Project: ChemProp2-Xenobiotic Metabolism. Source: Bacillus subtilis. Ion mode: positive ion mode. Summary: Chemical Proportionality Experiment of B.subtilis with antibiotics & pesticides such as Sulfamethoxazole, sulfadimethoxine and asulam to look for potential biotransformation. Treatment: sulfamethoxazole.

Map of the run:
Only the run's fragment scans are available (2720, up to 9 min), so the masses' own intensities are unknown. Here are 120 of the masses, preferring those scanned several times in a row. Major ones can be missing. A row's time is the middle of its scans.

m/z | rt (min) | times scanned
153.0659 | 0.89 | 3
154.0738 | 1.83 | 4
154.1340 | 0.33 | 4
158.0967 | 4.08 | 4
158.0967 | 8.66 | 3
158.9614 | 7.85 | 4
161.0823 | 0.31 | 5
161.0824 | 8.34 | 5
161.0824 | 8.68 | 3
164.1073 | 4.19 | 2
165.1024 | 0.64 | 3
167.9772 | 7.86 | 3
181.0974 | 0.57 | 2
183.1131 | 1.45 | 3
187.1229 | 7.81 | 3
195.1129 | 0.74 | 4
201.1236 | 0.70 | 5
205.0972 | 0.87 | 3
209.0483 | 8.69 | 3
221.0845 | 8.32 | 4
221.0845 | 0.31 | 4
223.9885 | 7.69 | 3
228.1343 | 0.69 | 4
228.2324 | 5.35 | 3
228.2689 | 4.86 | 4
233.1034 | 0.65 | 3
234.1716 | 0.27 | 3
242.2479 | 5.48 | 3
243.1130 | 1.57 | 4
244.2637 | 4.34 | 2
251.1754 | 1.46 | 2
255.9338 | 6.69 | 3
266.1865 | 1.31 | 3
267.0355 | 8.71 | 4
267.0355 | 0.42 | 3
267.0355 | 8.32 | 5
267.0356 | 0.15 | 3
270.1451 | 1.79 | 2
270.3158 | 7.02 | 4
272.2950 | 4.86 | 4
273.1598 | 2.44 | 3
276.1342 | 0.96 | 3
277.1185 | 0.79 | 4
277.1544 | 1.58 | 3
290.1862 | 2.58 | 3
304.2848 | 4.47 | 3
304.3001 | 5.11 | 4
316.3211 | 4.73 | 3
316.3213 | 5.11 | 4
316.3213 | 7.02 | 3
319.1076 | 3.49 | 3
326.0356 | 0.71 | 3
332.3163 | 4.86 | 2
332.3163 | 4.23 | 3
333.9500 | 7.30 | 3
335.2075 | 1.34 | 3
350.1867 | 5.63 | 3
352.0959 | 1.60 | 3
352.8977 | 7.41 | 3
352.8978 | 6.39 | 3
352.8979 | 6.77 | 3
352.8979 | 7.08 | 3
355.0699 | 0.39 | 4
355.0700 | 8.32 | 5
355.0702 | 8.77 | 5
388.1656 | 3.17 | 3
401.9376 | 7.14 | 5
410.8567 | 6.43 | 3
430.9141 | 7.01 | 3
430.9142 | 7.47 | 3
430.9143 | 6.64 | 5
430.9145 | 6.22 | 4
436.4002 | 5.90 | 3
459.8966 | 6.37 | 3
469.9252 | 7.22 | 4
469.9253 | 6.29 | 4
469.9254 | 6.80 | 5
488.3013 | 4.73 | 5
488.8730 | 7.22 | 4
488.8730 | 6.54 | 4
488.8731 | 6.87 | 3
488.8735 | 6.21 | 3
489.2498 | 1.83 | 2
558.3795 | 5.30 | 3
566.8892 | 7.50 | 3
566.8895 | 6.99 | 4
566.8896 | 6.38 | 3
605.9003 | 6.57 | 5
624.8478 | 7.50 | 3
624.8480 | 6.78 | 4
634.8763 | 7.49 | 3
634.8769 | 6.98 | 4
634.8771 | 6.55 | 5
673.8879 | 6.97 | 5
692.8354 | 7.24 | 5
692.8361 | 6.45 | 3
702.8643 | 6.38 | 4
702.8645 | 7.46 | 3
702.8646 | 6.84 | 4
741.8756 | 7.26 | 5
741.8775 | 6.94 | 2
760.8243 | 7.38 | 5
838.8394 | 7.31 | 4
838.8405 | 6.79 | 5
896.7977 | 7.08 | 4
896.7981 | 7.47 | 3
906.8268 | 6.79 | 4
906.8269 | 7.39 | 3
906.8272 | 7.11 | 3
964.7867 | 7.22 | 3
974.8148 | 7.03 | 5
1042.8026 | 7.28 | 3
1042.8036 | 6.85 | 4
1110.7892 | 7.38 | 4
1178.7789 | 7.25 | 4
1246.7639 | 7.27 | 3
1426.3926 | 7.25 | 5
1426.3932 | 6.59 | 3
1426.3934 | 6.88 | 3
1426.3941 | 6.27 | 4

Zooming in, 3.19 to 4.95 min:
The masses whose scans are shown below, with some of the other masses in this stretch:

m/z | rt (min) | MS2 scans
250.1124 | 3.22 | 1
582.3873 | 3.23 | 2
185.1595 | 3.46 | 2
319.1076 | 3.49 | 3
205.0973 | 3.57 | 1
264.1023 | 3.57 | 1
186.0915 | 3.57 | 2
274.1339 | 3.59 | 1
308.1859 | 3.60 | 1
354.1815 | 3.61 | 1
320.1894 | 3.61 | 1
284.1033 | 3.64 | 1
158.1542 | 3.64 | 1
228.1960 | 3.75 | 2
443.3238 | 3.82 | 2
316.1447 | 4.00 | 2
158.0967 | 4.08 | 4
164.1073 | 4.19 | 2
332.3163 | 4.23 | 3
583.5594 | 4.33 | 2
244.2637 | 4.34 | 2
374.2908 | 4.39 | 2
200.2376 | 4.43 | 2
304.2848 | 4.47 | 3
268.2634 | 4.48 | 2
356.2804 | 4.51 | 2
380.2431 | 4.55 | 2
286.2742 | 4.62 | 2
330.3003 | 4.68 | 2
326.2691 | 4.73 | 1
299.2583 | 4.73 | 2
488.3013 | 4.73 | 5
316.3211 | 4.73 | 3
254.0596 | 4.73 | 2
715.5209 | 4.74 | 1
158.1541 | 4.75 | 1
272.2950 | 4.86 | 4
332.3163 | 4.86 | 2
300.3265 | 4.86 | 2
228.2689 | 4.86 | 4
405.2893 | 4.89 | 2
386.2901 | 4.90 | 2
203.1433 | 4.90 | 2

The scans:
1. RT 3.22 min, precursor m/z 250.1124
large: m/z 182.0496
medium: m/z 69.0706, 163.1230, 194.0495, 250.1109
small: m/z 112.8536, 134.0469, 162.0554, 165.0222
Tentatively N-(3-methylbut-2-enyl)-2-methylsulfanyl-7H-purin-6-amine, CSc1nc(NCC=C(C)C)c2[nH]cnc2n1 (C11H15N5S, [M+H]+). Estimated probability 0.59.
Chance of each structure for C11H15N5S [M+H]+:
- N-(3-methylbut-2-enyl)-2-methylsulfanyl-7H-purin-6-amine, CSc1nc(NCC=C(C)C)c2[nH]cnc2n1 (59%)
- something else (41%)

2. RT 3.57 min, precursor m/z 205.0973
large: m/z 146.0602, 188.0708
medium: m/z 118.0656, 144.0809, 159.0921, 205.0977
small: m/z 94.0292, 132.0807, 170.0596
Putatively Tryptophan (C11H12N2O2, [M+H]+): NC(Cc1c[nH]c2ccccc12)C(=O)O The spectrum does not separate it from O=C(O)CNCc1c[nH]c2ccccc12.

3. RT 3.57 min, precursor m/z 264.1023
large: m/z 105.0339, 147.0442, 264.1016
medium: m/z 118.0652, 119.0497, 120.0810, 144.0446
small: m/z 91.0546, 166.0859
Ion C17H14NO2+, likely [M+H]+ of C17H13NO2; structure open. Estimated probability 0.93.
Chance of each structure for C17H13NO2 [M+H]+:
- 1-(1H-indol-3-yl)-3-phenylpropane-1,2-dione, O=C(Cc1ccccc1)C(=O)c1c[nH]c2ccccc12 (14%)
- C#Cc1ccccc1NC(=O)C=Cc1ccc(O)cc1 (in silico) (9%)
- 3-(4-hydroxyphenyl)-1-(1H-indol-3-yl)prop-2-en-1-one, O=C(C=Cc1ccc(O)cc1)c1c[nH]c2ccccc12 (9%)
- 3-(4-hydroxyphenyl)-1-(1H-indol-2-yl)prop-2-en-1-one, O=C(C=Cc1ccc(O)cc1)c1cc2ccccc2[nH]1 (5%)
- something else (63%)

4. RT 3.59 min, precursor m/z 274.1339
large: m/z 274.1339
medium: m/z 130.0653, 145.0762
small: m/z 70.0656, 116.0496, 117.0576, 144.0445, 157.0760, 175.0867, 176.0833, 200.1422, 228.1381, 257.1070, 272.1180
Ion C18H16N3+, likely [M+H]+ of C18H15N3; structure open. Estimated probability 0.94.
Chance of each structure for C18H15N3 [M+H]+:
- Cc1nc(Cc2c[nH]c3ccccc23)nc2ccccc12 (in silico) (15%)
- 2-(indol-1-ylmethyl)-4-methylquinazoline, Cc1nc(Cn2ccc3ccccc32)nc2ccccc12 (6%)
- something else (79%)

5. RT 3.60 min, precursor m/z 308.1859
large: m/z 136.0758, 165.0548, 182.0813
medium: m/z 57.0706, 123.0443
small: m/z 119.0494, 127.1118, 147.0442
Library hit: Tyr-C8:0; C17H25NO4; [M+H]+; CCCCCCCC(=O)NC(Cc1ccc(O)cc1)C(=O)O.

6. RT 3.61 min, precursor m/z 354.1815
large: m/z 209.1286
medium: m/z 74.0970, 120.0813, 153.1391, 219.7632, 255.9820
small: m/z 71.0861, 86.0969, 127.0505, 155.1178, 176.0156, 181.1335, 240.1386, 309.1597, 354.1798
Ion formula probably C20H24N3O3+. Estimated probability 0.51.

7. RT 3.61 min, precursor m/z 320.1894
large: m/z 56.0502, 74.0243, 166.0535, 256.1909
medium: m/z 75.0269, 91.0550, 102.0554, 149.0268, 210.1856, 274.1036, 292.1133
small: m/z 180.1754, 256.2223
Ion C15H30NO4S+, likely [M+H]+ of C15H29NO4S; structure open. Estimated probability 0.95.
Chance of each structure for C15H29NO4S [M+H]+:
- 2-(decanoylamino)-4-methylsulfinylbutanoic acid, CCCCCCCCCC(=O)NC(CCS(C)=O)C(=O)O (in silico) (12%)
- something else (88%)

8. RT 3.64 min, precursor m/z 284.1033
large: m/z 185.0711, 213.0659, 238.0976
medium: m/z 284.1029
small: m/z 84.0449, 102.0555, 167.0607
Ion C15H14N3O3+, likely [M+H]+ of C15H13N3O3; structure open. Estimated probability 1.00.
Chance of each structure for C15H13N3O3 [M+H]+:
- 2-(9H-pyrido[3,4-b]indole-3-carbonylamino)propanoic acid, CC(NC(=O)c1cc2c(cn1)[nH]c1ccccc12)C(=O)O (29%)
- CC(NC(=O)c1nccc2c1[nH]c1ccccc12)C(=O)O (in silico) (15%)
- something else (56%)

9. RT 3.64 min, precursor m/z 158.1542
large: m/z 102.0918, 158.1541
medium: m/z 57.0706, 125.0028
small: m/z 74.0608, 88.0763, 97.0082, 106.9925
The ion is C9H20NO+. Estimated probability 1.00.

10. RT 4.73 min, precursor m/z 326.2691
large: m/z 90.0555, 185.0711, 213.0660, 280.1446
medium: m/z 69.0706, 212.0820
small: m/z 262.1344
Ion formula probably C19H36NO3+. Much of the strong signal is not assigned to this ion.

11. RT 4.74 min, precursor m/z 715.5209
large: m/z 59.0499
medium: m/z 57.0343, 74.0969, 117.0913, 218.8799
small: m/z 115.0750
[M+H]+ of C36H74O13, probably PPG (12), CC(O)COC(C)COC(C)COC(C)COC(C)COC(C)COC(C)COC(C)COC(C)COC(C)COC(C)COC(C)CO. Estimated probability 0.87. Likely class: Organooxygen compounds.
Chance of each structure for C36H74O13 [M+H]+:
- PPG (12), CC(O)COC(C)COC(C)COC(C)COC(C)COC(C)COC(C)COC(C)COC(C)COC(C)COC(C)COC(C)CO (87%)
- something else (13%)

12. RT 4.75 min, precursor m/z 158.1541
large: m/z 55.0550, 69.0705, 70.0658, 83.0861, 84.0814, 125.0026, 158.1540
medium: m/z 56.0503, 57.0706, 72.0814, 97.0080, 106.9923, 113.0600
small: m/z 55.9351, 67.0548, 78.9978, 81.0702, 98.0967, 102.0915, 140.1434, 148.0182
Ion C9H20NO+, likely [M+H]+ of C9H19NO; structure open. Estimated probability 0.76.

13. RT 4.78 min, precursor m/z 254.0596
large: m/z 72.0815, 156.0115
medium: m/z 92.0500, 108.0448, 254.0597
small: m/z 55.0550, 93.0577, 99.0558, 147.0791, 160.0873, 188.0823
Ion C10H12N3O3S+, likely [M+H]+ of C10H11N3O3S; structure open.

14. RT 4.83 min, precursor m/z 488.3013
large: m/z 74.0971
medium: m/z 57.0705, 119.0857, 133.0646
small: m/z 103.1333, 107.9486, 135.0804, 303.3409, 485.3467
Ion formula probably C28H42NO6+. A better scan would help confirm this. Estimated probability 0.73.

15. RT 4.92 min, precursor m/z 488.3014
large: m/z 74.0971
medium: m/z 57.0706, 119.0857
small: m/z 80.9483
Ion formula probably C28H42NO6+. A better scan would help confirm this. Estimated probability 0.72.

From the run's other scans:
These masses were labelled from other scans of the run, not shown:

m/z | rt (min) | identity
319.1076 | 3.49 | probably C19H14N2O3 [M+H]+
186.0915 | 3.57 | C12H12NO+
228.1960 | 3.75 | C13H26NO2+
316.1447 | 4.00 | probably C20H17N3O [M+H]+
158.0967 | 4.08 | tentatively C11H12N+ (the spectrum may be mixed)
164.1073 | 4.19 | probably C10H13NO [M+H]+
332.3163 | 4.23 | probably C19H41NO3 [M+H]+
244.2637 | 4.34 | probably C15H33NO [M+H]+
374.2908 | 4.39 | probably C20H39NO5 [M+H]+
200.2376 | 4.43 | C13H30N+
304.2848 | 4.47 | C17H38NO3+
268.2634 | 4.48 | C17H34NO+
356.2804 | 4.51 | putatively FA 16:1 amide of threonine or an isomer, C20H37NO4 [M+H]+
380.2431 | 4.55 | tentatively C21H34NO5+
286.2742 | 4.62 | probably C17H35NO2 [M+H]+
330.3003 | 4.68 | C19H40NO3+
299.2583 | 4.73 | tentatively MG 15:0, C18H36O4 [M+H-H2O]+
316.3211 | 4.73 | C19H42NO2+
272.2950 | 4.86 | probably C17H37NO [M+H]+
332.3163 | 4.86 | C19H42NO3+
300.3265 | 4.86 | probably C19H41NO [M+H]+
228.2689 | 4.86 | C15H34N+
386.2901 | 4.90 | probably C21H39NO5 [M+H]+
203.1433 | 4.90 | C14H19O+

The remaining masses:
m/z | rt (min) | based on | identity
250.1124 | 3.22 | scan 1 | tentatively N-(3-methylbut-2-enyl)-2-methylsulfanyl-7H-purin-6-amine, C11H15N5S [M+H]+
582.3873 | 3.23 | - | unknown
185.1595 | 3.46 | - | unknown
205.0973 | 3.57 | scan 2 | putatively Tryptophan or an isomer, C11H12N2O2 [M+H]+
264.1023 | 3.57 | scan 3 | probably C17H13NO2 [M+H]+
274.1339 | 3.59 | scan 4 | probably C18H15N3 [M+H]+
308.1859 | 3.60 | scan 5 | putatively Tyr-C8:0, C17H25NO4 [M+H]+
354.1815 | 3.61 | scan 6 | tentatively C20H24N3O3+
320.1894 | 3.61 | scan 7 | probably C15H29NO4S [M+H]+
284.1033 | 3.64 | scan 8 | probably C15H13N3O3 [M+H]+
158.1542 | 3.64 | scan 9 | C9H20NO+
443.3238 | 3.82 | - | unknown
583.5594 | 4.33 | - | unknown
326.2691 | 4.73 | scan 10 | tentatively C19H36NO3+ (the spectrum may be mixed)
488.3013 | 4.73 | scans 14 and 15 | tentatively C28H42NO6+
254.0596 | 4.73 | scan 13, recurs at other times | probably C10H11N3O3S [M+H]+ (perhaps background, or a peak's tail)
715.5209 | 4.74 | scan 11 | likely PPG (12), C36H74O13 [M+H]+, usually a lab contaminant
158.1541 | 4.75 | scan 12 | probably C9H19NO [M+H]+
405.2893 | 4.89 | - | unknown